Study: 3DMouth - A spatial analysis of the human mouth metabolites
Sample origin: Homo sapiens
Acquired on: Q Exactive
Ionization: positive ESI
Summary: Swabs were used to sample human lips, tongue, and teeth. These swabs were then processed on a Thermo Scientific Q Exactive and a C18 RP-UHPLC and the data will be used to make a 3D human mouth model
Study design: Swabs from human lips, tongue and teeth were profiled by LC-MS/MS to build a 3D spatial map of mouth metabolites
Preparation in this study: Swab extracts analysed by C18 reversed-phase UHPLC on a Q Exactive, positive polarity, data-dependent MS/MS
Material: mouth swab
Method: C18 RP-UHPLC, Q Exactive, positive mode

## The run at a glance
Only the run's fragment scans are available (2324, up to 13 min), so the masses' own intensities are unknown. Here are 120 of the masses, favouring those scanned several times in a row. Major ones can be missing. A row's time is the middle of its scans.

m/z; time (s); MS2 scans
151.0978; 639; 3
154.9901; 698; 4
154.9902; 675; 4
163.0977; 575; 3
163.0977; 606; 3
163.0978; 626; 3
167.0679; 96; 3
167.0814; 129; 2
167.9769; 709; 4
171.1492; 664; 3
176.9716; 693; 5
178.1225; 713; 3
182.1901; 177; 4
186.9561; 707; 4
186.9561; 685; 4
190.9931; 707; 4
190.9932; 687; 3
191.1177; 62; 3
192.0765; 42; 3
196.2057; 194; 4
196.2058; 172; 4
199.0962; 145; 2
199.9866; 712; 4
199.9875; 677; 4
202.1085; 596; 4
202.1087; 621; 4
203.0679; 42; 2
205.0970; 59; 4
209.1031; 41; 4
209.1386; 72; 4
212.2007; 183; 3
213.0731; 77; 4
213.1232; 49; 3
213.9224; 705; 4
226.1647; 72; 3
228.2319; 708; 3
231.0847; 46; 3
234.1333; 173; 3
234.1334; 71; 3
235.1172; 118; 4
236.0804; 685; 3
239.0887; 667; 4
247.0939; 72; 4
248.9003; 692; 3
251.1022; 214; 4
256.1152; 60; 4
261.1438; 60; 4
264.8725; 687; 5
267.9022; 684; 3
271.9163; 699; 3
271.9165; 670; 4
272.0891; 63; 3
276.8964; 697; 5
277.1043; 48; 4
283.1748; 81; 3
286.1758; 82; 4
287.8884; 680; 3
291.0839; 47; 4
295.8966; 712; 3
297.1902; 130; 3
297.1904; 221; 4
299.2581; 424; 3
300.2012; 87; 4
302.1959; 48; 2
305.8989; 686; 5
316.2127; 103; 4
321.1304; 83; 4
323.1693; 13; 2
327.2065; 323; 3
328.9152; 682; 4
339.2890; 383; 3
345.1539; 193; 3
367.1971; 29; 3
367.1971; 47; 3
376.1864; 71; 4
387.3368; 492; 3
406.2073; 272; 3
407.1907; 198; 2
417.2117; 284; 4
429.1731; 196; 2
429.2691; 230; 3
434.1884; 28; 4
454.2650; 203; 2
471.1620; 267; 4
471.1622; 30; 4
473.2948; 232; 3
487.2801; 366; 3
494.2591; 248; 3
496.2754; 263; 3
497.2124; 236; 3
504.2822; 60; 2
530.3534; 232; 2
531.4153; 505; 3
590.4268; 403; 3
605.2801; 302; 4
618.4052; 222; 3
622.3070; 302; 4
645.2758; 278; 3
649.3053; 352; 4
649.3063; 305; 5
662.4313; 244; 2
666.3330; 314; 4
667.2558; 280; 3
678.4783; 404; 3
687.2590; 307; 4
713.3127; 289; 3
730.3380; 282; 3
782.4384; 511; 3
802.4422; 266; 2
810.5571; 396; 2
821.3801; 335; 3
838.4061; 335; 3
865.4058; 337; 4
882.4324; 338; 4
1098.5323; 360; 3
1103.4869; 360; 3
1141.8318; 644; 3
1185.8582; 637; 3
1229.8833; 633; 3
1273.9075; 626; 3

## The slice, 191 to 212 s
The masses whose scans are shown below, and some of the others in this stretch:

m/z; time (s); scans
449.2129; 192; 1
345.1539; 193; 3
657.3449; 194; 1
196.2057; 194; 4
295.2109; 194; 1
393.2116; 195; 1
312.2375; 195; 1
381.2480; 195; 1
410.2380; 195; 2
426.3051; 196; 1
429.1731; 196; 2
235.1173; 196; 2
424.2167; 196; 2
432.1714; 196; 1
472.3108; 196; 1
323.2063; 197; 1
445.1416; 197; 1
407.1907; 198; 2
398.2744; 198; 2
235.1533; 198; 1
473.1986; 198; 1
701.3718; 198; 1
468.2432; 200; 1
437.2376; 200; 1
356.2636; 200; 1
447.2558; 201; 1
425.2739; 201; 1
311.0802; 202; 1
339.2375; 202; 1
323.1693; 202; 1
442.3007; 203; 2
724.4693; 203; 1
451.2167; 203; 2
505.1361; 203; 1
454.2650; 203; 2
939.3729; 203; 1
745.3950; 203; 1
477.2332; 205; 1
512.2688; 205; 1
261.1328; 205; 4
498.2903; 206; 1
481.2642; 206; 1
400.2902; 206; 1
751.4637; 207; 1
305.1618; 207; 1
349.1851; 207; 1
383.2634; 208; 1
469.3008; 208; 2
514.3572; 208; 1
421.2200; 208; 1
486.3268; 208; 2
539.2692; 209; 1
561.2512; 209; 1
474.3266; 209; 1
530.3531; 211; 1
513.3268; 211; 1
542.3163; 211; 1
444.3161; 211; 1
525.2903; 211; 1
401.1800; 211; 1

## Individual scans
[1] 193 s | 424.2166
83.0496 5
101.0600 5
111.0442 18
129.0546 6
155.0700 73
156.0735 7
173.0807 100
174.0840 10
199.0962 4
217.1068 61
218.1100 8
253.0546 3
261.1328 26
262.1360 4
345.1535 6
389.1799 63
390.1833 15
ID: Ion C18H34NO10+, likely [M+NH4]+ of C18H30O10; structure open.
Ranked candidates for C18H30O10 [M+NH4]+:
  O=C(O)CCCCC(=O)OCCOCCOCCOC(=O)CCCCC(=O)O: 30%
  O=C(CCCCC(=O)OCCOC(=O)CCCCC(=O)OCCO)OCCO: 5%
  O=C(O)CCCCC(=O)OCCOCCOC(=O)CCCCC(=O)OCCO (in silico): 3%
  not listed: 62%
Assigned peaks:
  389.1799 C18H29O9+ (loss of H2O + NH3)
  345.1535 C16H25O8+
  261.1328 C12H21O6+
  217.1068 C10H17O5+
  173.0807 C8H13O4+
  129.0546 C6H9O3+
  111.0442 C6H7O2+
  101.0600 C5H9O2+
  83.0496 C5H7O+

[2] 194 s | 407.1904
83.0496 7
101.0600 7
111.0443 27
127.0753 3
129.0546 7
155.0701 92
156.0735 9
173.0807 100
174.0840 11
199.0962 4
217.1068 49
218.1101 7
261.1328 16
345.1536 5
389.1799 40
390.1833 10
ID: Elutes with scan 1, and the two masses fit one molecule, C18H30O10, as [M+NH4]+ there and [M+H]+ here. That would make the ion C18H31O10+.
Assigned peaks:
  389.1799 C18H29O9+ (loss of H2O)
  345.1536 C16H25O8+ (loss of C2H6O2)
  261.1328 C12H21O6+
  217.1068 C10H17O5+
  173.0807 C8H13O4+
  129.0546 C6H9O3+
  111.0443 C6H7O2+
  101.0600 C5H9O2+
  83.0496 C5H7O+

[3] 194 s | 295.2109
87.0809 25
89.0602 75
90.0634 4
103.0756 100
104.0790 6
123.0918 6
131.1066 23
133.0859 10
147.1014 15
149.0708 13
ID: Ion C14H31O6+, likely [M+H]+ of C14H30O6; structure open. Likely class: Organooxygen compounds.
Ranked candidates for C14H30O6 [M+H]+:
  CCCOCCOCCOCCOCCOCCOC: 21%
  COCCOCCOCCOCCOCCOC(C)C: 6%
  not listed: 73%
Assigned peaks:
  147.1014 C7H15O3+
  133.0859 C6H13O3+
  131.1066 C7H15O2+
  103.0756 C5H11O2+
  89.0602 C4H9O2+
  87.0809 C5H11O+

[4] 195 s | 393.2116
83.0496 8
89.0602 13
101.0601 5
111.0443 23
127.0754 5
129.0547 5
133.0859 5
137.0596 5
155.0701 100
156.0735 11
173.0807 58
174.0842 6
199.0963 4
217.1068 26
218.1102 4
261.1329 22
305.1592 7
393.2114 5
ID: Ion C18H33O9+, likely [M+H]+ of C18H32O9; structure open.
Assigned peaks:
  393.2114 C18H33O9+ precursor
  305.1592 C14H25O7+ (loss of C4H8O2)
  261.1329 C12H21O6+
  217.1068 C10H17O5+
  173.0807 C8H13O4+
  137.0596 C8H9O2+
  133.0859 C6H13O3+
  129.0547 C6H9O3+
  127.0754 C7H11O2+
  111.0443 C6H7O2+
  101.0601 C5H9O2+
  89.0602 C4H9O2+
  83.0496 C5H7O+

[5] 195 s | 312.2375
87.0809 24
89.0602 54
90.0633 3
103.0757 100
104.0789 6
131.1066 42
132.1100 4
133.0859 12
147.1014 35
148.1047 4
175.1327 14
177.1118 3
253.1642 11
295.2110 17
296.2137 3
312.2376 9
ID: Comes out with scan 3, and the two masses fit one molecule, C14H30O6, as [M+H]+ there and [M+NH4]+ here. So this ion is probably C14H34NO6+.
Ranked candidates for C14H30O6 [M+NH4]+:
  CCCOCCOCCOCCOCCOCCOC: 26%
  COCCOCCOCCOCCOCCOC(C)C: 6%
  not listed: 68%
Assigned peaks:
  312.2376 C14H34NO6+ precursor
  295.2110 C14H31O6+ (loss of NH3)
  253.1642 C11H25O6+ (loss of C3H9N)
  147.1014 C7H15O3+
  133.0859 C6H13O3+
  131.1066 C7H15O2+
  103.0757 C5H11O2+
  89.0602 C4H9O2+
  87.0809 C5H11O+

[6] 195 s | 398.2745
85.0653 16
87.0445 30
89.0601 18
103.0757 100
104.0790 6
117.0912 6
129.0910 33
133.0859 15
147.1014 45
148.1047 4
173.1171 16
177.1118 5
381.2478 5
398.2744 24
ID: Tentatively C=CCOCCOCCOCCOCCOCCOCCOCCOC (C18H36O8, [M+NH4]+).
Ranked candidates for C18H36O8 [M+NH4]+:
  C=CCOCCOCCOCCOCCOCCOCCOCCOC: 69%
  not listed: 31%
Assigned peaks:
  398.2744 C18H40NO8+ precursor
  381.2478 C18H37O8+ (loss of NH3)
  177.1118 C8H17O4+
  173.1171 C9H17O3+
  147.1014 C7H15O3+
  133.0859 C6H13O3+
  129.0910 C7H13O2+
  117.0912 C6H13O2+
  103.0757 C5H11O2+
  89.0601 C4H9O2+
  87.0445 C4H7O2+
  85.0653 C5H9O+

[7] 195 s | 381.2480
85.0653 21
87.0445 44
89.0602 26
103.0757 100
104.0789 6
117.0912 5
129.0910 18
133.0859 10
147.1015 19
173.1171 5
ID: Appears at about the same time as scan 6, and the two masses fit one molecule, C18H36O8, as [M+NH4]+ there and [M+H]+ here. The ion is then C18H37O8+.
Ranked candidates for C18H36O8 [M+H]+:
  C=CCOCCOCCOCCOCCOCCOCCOCCOC: 43%
  C=C(C)OCCOCCOCCOCCOCCOCCOCCOC (in silico): 3%
  not listed: 54%
Assigned peaks:
  173.1171 C9H17O3+
  147.1015 C7H15O3+
  133.0859 C6H13O3+
  129.0910 C7H13O2+
  117.0912 C6H13O2+
  103.0757 C5H11O2+
  89.0602 C4H9O2+
  87.0445 C4H7O2+
  85.0653 C5H9O+

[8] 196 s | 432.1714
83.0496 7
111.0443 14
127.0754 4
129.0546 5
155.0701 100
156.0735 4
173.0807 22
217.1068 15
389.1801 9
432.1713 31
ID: Fragments with one fitting formula: 111.0443 C6H7O2+, 83.0496 C5H7O+. No formula scored well. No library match.

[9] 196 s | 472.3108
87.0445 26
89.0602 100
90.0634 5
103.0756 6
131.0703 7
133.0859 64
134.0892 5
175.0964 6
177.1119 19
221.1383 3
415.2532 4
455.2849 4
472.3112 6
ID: Ion C21H46NO10+, likely [M+NH4]+ of C21H42O10; structure open.
Ranked candidates for C21H42O10 [M+NH4]+:
  C=C(C)OCCOCCOCCOCCOCCOCCOCCOCCOCCO (in silico): 8%
  CC1(C)OCCOCCOCCOCCOCCOCCOCCOCCOCCO1 (in silico): 4%
  not listed: 88%
Assigned peaks:
  472.3112 C21H46NO10+ precursor
  455.2849 C21H43O10+ (loss of NH3)
  177.1119 C8H17O4+
  175.0964 C8H15O4+
  133.0859 C6H13O3+
  131.0703 C6H11O3+
  103.0756 C5H11O2+
  89.0602 C4H9O2+
  87.0445 C4H7O2+

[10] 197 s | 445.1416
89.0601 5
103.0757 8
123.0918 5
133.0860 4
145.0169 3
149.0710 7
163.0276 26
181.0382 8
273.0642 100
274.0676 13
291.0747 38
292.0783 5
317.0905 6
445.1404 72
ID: Fragments with one fitting formula: 123.0918 C7H11N2+, 103.0757 C5H11O2+, 89.0601 C4H9O2+. No formula scored well. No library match.

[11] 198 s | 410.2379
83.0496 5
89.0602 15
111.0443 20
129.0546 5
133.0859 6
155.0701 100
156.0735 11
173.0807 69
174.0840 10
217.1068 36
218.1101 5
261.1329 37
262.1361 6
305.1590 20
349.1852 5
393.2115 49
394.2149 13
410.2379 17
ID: Appears at about the same time as scan 4, and together they fit one molecule, C18H32O9, as [M+H]+ there and [M+NH4]+ here. So this ion is probably C18H36NO9+.
Ranked candidates for C18H32O9 [M+NH4]+:
  O=C1CCCCC(=O)OCCOCCOCCOCCOCCOCCO1 (in silico): 12%
  not listed: 88%
Assigned peaks:
  410.2379 C18H36NO9+ precursor
  393.2115 C18H33O9+ (loss of NH3)
  349.1852 C16H29O8+ (loss of C2H7NO)
  305.1590 C14H25O7+
  261.1329 C12H21O6+
  217.1068 C10H17O5+
  173.0807 C8H13O4+
  133.0859 C6H13O3+
  129.0546 C6H9O3+
  111.0443 C6H7O2+
  89.0602 C4H9O2+
  83.0496 C5H7O+

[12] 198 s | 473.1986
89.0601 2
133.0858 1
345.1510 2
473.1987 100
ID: Ion C20H34NaO11+, likely [M+Na]+ of C20H34O11; structure open. Another ion of the same compound would help confirm this.
Assigned peaks:
  473.1987 C20H34NaO11+ precursor
  133.0858 C6H13O3+
  89.0601 C4H9O2+

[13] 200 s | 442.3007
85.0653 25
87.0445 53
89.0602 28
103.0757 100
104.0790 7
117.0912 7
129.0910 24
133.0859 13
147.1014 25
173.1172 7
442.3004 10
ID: Ion C20H44NO9+, likely [M+NH4]+ of C20H40O9; structure open. Likely class: Organooxygen compounds.
Ranked candidates for C20H40O9 [M+NH4]+:
  C=CCOCCOCCOCCOCCOCCOCCOCCOCCOC: 44%
  COCCOCCOCCOCCOCCOCCOCCC(=O)OC(C)(C)C: 4%
  C=C(C)OCCOCCOCCOCCOCCOCCOCCOCCOC (in silico): 3%
  not listed: 49%
Assigned peaks:
  442.3004 C20H44NO9+ precursor
  173.1172 C9H17O3+
  147.1014 C7H15O3+
  133.0859 C6H13O3+
  129.0910 C7H13O2+
  117.0912 C6H13O2+
  103.0757 C5H11O2+
  89.0602 C4H9O2+
  87.0445 C4H7O2+
  85.0653 C5H9O+

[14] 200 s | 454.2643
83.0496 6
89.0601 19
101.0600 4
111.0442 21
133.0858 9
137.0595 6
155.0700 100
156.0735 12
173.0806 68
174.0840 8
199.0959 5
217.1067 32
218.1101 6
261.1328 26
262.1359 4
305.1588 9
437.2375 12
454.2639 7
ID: Ion C20H40NO10+, likely [M+NH4]+ of C20H36O10; structure open.
Ranked candidates for C20H36O10 [M+NH4]+:
  O=C1CCCCC(=O)OCCOCCOCCOCCOCCOCCOCCO1 (in silico): 15%
  not listed: 85%
Assigned peaks:
  454.2639 C20H40NO10+ precursor
  437.2375 C20H37O10+ (loss of NH3)
  305.1588 C14H25O7+
  261.1328 C12H21O6+
  217.1067 C10H17O5+
  199.0959 C10H15O4+
  173.0806 C8H13O4+
  137.0595 C8H9O2+
  133.0858 C6H13O3+
  111.0442 C6H7O2+
  101.0600 C5H9O2+
  89.0601 C4H9O2+
  83.0496 C5H7O+

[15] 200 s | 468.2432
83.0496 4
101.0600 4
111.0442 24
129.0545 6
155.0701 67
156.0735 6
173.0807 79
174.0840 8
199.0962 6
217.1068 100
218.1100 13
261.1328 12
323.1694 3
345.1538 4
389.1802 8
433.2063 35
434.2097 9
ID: Comes out with scan 12, and the two masses fit one molecule, C20H34O11, as [M+Na]+ there and [M+NH4]+ here. That would make the ion C20H38NO11+.
Ranked candidates for C20H34O11 [M+NH4]+:
  O=C(O)CCCCC(=O)OCCOCCOCCOCCOC(=O)CCCCC(=O)O: 7%
  O=C(CCCCC(=O)OCCOCCOC(=O)CCCCC(=O)OCCO)OCCO (in silico): 5%
  not listed: 88%
Assigned peaks:
  433.2063 C20H33O10+ (loss of H2O + NH3)
  389.1802 C18H29O9+
  261.1328 C12H21O6+
  217.1068 C10H17O5+
  199.0962 C10H15O4+
  173.0807 C8H13O4+
  129.0545 C6H9O3+
  111.0442 C6H7O2+
  101.0600 C5H9O2+

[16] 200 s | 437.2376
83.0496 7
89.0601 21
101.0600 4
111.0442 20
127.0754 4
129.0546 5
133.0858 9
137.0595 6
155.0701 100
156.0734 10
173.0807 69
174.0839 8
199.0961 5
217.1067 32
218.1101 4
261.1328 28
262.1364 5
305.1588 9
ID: Comes out with scan 14, and the two masses fit one molecule, C20H36O10, as [M+NH4]+ there and [M+H]+ here. That would make the ion C20H37O10+.
Ranked candidates for C20H36O10 [M+H]+:
  O=C1CCCCC(=O)OCCOCCOCCOCCOCCOCCOCCO1 (in silico): 14%
  not listed: 86%
Assigned peaks:
  305.1588 C14H25O7+
  261.1328 C12H21O6+
  217.1067 C10H17O5+
  199.0961 C10H15O4+
  173.0807 C8H13O4+
  137.0595 C8H9O2+
  133.0858 C6H13O3+
  129.0546 C6H9O3+
  127.0754 C7H11O2+
  111.0442 C6H7O2+
  101.0600 C5H9O2+
  89.0601 C4H9O2+
  83.0496 C5H7O+

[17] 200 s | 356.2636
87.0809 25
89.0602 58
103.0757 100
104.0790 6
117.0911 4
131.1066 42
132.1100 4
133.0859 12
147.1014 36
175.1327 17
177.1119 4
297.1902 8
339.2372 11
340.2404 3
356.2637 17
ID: Ion C16H38NO7+, likely [M+NH4]+ of C16H34O7; structure open.
Ranked candidates for C16H34O7 [M+NH4]+:
  CCCOCCOCCOCCOCCOCCOCCOC: 26%
  COCCOCCOCCOCCOCCOCCOC(C)C: 12%
  not listed: 62%
Assigned peaks:
  356.2637 C16H38NO7+ precursor
  339.2372 C16H35O7+ (loss of NH3)
  297.1902 C13H29O7+ (loss of C3H9N)
  177.1119 C8H17O4+
  175.1327 C9H19O3+
  147.1014 C7H15O3+
  133.0859 C6H13O3+
  131.1066 C7H15O2+
  117.0911 C6H13O2+
  103.0757 C5H11O2+
  89.0602 C4H9O2+
  87.0809 C5H11O+

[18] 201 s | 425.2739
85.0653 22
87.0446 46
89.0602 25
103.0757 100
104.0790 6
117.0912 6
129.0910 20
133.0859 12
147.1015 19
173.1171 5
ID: Elutes with scan 13, and the two masses fit one molecule, C20H40O9, as [M+NH4]+ there and [M+H]+ here. That would make the ion C20H41O9+.
Ranked candidates for C20H40O9 [M+H]+:
  C=CCOCCOCCOCCOCCOCCOCCOCCOCCOC: 47%
  C=C(C)OCCOCCOCCOCCOCCOCCOCCOCCOC (in silico): 3%
  not listed: 50%
Assigned peaks:
  173.1171 C9H17O3+
  147.1015 C7H15O3+
  133.0859 C6H13O3+
  129.0910 C7H13O2+
  117.0912 C6H13O2+
  103.0757 C5H11O2+
  89.0602 C4H9O2+
  87.0446 C4H7O2+
  85.0653 C5H9O+

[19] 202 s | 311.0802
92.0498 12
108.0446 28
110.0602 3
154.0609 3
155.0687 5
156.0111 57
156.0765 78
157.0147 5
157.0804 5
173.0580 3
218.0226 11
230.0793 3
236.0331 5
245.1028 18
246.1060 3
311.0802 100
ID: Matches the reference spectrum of Sulfadimethoxine. Formula C12H14N4O4S, ion [M+H]+, structure n1c(NS(=O)(=O)c2ccc(N)cc2)cc(OC)nc1OC. Ambiguous: Sulfadoxine (COc1ncnc(NS(=O)(=O)c2ccc(N)cc2)c1OC) fits too.
Assigned peaks:
  311.0802 C12H15N4O4S+ precursor
  245.1028 C12H13N4O2+ (loss of H2O2S)
  218.0226 C6H8N3O4S+ (loss of C6H7N)
  156.0765 C6H10N3O2+
  156.0111 C6H6NO2S+
  154.0609 C6H8N3O2+
  110.0602 C6H8NO+
  108.0446 C6H6NO+
  92.0498 C6H6N+

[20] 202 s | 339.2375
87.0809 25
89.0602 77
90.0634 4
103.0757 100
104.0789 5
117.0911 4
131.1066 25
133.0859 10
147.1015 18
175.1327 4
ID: Elutes with scan 17, and the two masses fit one molecule, C16H34O7, as [M+NH4]+ there and [M+H]+ here. That would make the ion C16H35O7+.
Assigned peaks:
  147.1015 C7H15O3+
  133.0859 C6H13O3+
  131.1066 C7H15O2+
  117.0911 C6H13O2+
  103.0757 C5H11O2+
  89.0602 C4H9O2+
  87.0809 C5H11O+

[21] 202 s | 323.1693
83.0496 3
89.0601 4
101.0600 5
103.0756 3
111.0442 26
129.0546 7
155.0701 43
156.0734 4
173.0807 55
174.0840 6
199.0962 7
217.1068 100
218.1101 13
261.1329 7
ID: Composition C14H27O8+; not identified further.
Assigned peaks:
  261.1329 C12H21O6+ (loss of C2H6O2)
  217.1068 C10H17O5+
  173.0807 C8H13O4+
  129.0546 C6H9O3+
  111.0442 C6H7O2+
  101.0600 C5H9O2+
  89.0601 C4H9O2+

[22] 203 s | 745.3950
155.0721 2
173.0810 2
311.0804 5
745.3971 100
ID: Ion formula probably C32H66KO16+. Another ion of the same compound would help confirm this.

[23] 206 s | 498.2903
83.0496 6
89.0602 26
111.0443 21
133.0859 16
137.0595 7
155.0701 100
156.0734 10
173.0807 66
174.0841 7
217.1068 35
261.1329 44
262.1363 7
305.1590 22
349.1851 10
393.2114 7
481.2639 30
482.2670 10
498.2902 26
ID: Ion C22H44NO11+, likely [M+NH4]+ of C22H40O11; structure open. Likely class: Carboxylic acids and derivatives.
Assigned peaks:
  498.2902 C22H44NO11+ precursor
  481.2639 C22H41O11+ (loss of NH3)
  393.2114 C18H33O9+
  349.1851 C16H29O8+
  305.1590 C14H25O7+
  261.1329 C12H21O6+
  217.1068 C10H17O5+
  173.0807 C8H13O4+
  137.0595 C8H9O2+
  133.0859 C6H13O3+
  111.0443 C6H7O2+
  89.0602 C4H9O2+
  83.0496 C5H7O+

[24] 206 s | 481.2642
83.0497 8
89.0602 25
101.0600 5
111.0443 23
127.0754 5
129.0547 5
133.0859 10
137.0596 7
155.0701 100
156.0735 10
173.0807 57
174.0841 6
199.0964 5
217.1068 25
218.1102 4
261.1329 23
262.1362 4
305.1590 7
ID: Comes out with scan 23, and the two masses fit one molecule, C22H40O11, as [M+NH4]+ there and [M+H]+ here. That would make the ion C22H41O11+.
Ranked candidates:
  O=C1CCCCC(=O)OCCOCCOCCOCCOCCOCCOCCOCCO1 as [M+H]+ (in silico): 9%
  O=C(CCCCC(=O)OCCOCCOCCOCCO)OCCOCCOCCOCCO as [M+H-H2O]+: 4%
  not listed: 87%
Assigned peaks:
  305.1590 C14H25O7+
  261.1329 C12H21O6+
  217.1068 C10H17O5+
  199.0964 C10H15O4+
  173.0807 C8H13O4+
  137.0596 C8H9O2+
  133.0859 C6H13O3+
  129.0547 C6H9O3+
  127.0754 C7H11O2+
  111.0443 C6H7O2+
  101.0600 C5H9O2+
  89.0602 C4H9O2+
  83.0497 C5H7O+

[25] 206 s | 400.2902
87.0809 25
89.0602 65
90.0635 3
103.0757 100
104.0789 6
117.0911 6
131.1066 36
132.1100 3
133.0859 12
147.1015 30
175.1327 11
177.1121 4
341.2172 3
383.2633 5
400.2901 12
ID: Ion C18H42NO8+, likely [M+NH4]+ of C18H38O8; structure open. Likely class: Organooxygen compounds.
Assigned peaks:
  400.2901 C18H42NO8+ precursor
  383.2633 C18H39O8+ (loss of NH3)
  175.1327 C9H19O3+
  147.1015 C7H15O3+
  133.0859 C6H13O3+
  131.1066 C7H15O2+
  117.0911 C6H13O2+
  103.0757 C5H11O2+
  89.0602 C4H9O2+
  87.0809 C5H11O+

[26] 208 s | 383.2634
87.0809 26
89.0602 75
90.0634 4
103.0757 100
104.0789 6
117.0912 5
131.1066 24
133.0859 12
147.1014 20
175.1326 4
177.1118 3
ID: Comes out with scan 25, and the two masses fit one molecule, C18H38O8, as [M+NH4]+ there and [M+H]+ here. Tentatively CCCOCCOCCOCCOCCOCCOCCOCCOC (C18H38O8, [M+H]+). Likely class: Organooxygen compounds.
Ranked candidates for C18H38O8 [M+H]+:
  CCCOCCOCCOCCOCCOCCOCCOCCOC: 52%
  COCCOCCOCCOCCOCCOCCOCCOC(C)C: 13%
  not listed: 35%
Assigned peaks:
  175.1326 C9H19O3+
  147.1014 C7H15O3+
  133.0859 C6H13O3+
  131.1066 C7H15O2+
  117.0912 C6H13O2+
  103.0757 C5H11O2+
  89.0602 C4H9O2+
  87.0809 C5H11O+

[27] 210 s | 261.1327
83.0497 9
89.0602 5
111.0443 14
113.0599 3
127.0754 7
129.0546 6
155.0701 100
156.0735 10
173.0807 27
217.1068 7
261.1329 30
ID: Composition C12H21O6+; not identified further. May be an in-source fragment.
Assigned peaks:
  261.1329 C12H21O6+ precursor
  217.1068 C10H17O5+ (loss of C2H4O)
  173.0807 C8H13O4+ (loss of C4H8O2)
  129.0546 C6H9O3+
  127.0754 C7H11O2+
  111.0443 C6H7O2+
  89.0602 C4H9O2+
  83.0497 C5H7O+

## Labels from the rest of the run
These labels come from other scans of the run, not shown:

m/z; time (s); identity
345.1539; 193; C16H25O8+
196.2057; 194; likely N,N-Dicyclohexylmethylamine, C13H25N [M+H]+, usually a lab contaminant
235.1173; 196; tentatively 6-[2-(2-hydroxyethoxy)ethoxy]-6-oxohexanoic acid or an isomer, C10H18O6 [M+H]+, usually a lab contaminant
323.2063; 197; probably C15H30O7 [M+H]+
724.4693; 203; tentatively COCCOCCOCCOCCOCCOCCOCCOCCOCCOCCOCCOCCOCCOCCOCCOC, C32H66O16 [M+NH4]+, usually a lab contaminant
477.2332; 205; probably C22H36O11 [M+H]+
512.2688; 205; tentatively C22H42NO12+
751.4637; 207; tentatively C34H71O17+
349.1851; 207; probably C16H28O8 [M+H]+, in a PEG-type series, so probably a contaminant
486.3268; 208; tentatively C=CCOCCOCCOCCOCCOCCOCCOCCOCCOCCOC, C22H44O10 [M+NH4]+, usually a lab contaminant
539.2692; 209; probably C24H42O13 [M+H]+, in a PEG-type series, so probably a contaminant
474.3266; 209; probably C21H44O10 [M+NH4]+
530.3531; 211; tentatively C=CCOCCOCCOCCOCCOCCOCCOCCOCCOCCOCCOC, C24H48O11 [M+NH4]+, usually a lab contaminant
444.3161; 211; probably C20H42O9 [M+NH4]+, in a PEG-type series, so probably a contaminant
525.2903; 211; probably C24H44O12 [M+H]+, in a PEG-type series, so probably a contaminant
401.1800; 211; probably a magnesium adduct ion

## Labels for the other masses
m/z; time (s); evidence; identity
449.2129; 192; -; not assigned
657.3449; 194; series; probably a PEG-type polymer or detergent, one of a series 44.026 Da apart in neutral mass
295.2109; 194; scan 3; probably C14H30O6 [M+H]+, in a PEG-type series, so probably a contaminant
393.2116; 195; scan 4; probably C18H32O9 [M+H]+, in a PEG-type series, so probably a contaminant
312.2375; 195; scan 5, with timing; probably [M+NH4]+ of the molecule that gives 295.2109 (C14H30O6), in a PEG-type series, so probably a contaminant
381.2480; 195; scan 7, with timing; probably [M+H]+ of the molecule that gives 398.2744 (tentatively C=CCOCCOCCOCCOCCOCCOCCOCCOC), usually a lab contaminant
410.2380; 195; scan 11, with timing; probably [M+NH4]+ of the molecule that gives 393.2116 (C18H32O9), in a PEG-type series, so probably a contaminant
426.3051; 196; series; probably a PEG-type polymer or detergent, one of a series 44.026 Da apart in neutral mass
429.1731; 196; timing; probably [M+Na]+ of the molecule that gives 407.1907 (C18H30O10), in a PEG-type series, so probably a contaminant
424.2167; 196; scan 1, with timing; probably [M+NH4]+ of the molecule that gives 407.1907 (C18H30O10), in a PEG-type series, so probably a contaminant
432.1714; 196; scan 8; not assigned
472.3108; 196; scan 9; probably C21H42O10 [M+NH4]+
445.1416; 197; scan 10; not assigned
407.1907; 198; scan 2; probably C18H30O10 [M+H]+, in a PEG-type series, so probably a contaminant
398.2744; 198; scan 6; tentatively C=CCOCCOCCOCCOCCOCCOCCOCCOC, C18H36O8 [M+NH4]+, usually a lab contaminant
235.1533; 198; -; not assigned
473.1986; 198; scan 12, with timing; probably [M+Na]+ of the molecule that gives 468.2432 (C20H34O11)
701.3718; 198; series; probably a PEG-type polymer or detergent, one of a series 44.026 Da apart in neutral mass
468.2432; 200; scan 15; probably C20H34O11 [M+NH4]+
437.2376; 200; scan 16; probably C20H36O10 [M+H]+, in a PEG-type series, so probably a contaminant
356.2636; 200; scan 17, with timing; probably [M+NH4]+ of the molecule that gives 339.2375 (C16H34O7), in a PEG-type series, so probably a contaminant
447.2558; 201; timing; probably [M+Na]+ of the molecule that gives 425.2739 (C20H40O9), in a PEG-type series, so probably a contaminant
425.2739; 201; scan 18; probably C20H40O9 [M+H]+, in a PEG-type series, so probably a contaminant
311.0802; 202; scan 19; putatively Sulfadimethoxine or an isomer, C12H14N4O4S [M+H]+, often an added standard
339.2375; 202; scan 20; probably C16H34O7 [M+H]+, in a PEG-type series, so probably a contaminant
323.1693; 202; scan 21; C14H27O8+
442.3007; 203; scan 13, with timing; probably [M+NH4]+ of the molecule that gives 425.2739 (C20H40O9), in a PEG-type series, so probably a contaminant
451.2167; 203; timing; probably [M+H]+ of the molecule that gives 468.2432 (C20H34O11)
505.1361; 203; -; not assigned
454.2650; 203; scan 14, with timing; probably [M+NH4]+ of the molecule that gives 437.2376 (C20H36O10), in a PEG-type series, so probably a contaminant
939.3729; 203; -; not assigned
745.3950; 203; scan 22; tentatively C32H66KO16+
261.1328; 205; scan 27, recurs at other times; probably C12H21O6+ (perhaps background, or a peak's tail)
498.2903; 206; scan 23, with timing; probably [M+NH4]+ of the molecule that gives 481.2642 (C22H40O11), in a PEG-type series, so probably a contaminant
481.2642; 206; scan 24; probably C22H40O11 [M+H]+, in a PEG-type series, so probably a contaminant
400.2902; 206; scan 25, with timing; probably [M+NH4]+ of the molecule that gives 383.2634 (tentatively CCCOCCOCCOCCOCCOCCOCCOCCOC), usually a lab contaminant
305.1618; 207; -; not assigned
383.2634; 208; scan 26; tentatively CCCOCCOCCOCCOCCOCCOCCOCCOC, C18H38O8 [M+H]+, usually a lab contaminant
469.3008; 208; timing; probably [M+H]+ of the molecule that gives 486.3268 (tentatively C=CCOCCOCCOCCOCCOCCOCCOCCOCCOCCOC), usually a lab contaminant
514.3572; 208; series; probably a PEG-type polymer or detergent, one of a series 44.026 Da apart in neutral mass
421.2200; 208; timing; probably [M+K]+ of the molecule that gives 383.2634 (tentatively CCCOCCOCCOCCOCCOCCOCCOCCOC), usually a lab contaminant
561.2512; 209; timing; probably [M+Na]+ of the molecule that gives 539.2692 (C24H42O13), in a PEG-type series, so probably a contaminant
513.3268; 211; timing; probably [M+H]+ of the molecule that gives 530.3531 (tentatively C=CCOCCOCCOCCOCCOCCOCCOCCOCCOCCOCCOC), usually a lab contaminant
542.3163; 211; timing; probably [M+NH4]+ of the molecule that gives 525.2903 (C24H44O12), in a PEG-type series, so probably a contaminant

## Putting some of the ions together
- At 194 s, 2 masses probably come from one molecule, C14H30O6, in a PEG-type series, so probably a contaminant: 295.2109 [M+H]+ and 312.2375 [M+NH4]+.
- At 195 s, 2 masses probably come from one molecule, C18H32O9, in a PEG-type series, so probably a contaminant: 393.2116 [M+H]+ and 410.2380 [M+NH4]+.
- At 198 s, 3 masses probably come from one molecule, C18H30O10, in a PEG-type series, so probably a contaminant: 407.1907 [M+H]+, 429.1731 [M+Na]+ and 424.2167 [M+NH4]+.
- At 198 s, 2 masses probably come from one molecule, tentatively C=CCOCCOCCOCCOCCOCCOCCOCCOC (C18H36O8), usually a lab contaminant: 398.2744 [M+NH4]+ and 381.2480 [M+H]+.
- At 200 s, 3 masses probably come from one molecule, C20H34O11: 468.2432 [M+NH4]+, 451.2167 [M+H]+ and 473.1986 [M+Na]+.
- At 200 s, 2 masses probably come from one molecule, C20H36O10, in a PEG-type series, so probably a contaminant: 437.2376 [M+H]+ and 454.2650 [M+NH4]+.
- At 201 s, 3 masses probably come from one molecule, C20H40O9, in a PEG-type series, so probably a contaminant: 425.2739 [M+H]+, 447.2558 [M+Na]+ and 442.3007 [M+NH4]+.
- At 202 s, 2 masses probably come from one molecule, C16H34O7, in a PEG-type series, so probably a contaminant: 339.2375 [M+H]+ and 356.2636 [M+NH4]+.
- At 206 s, 2 masses probably come from one molecule, C22H40O11, in a PEG-type series, so probably a contaminant: 481.2642 [M+H]+ and 498.2903 [M+NH4]+.
- At 208 s, 3 masses probably come from one molecule, tentatively CCCOCCOCCOCCOCCOCCOCCOCCOC (C18H38O8), usually a lab contaminant: 383.2634 [M+H]+, 400.2902 [M+NH4]+ and 421.2200 [M+K]+.
- At 208 s, 2 masses probably come from one molecule, tentatively C=CCOCCOCCOCCOCCOCCOCCOCCOCCOCCOC (C22H44O10), usually a lab contaminant: 486.3268 [M+NH4]+ and 469.3008 [M+H]+.
- At 209 s, 2 masses probably come from one molecule, C24H42O13, in a PEG-type series, so probably a contaminant: 539.2692 [M+H]+ and 561.2512 [M+Na]+.
- At 211 s, 2 masses probably come from one molecule, tentatively C=CCOCCOCCOCCOCCOCCOCCOCCOCCOCCOCCOC (C24H48O11), usually a lab contaminant: 530.3531 [M+NH4]+ and 513.3268 [M+H]+.
- At 211 s, 2 masses probably come from one molecule, C24H44O12, in a PEG-type series, so probably a contaminant: 525.2903 [M+H]+ and 542.3163 [M+NH4]+.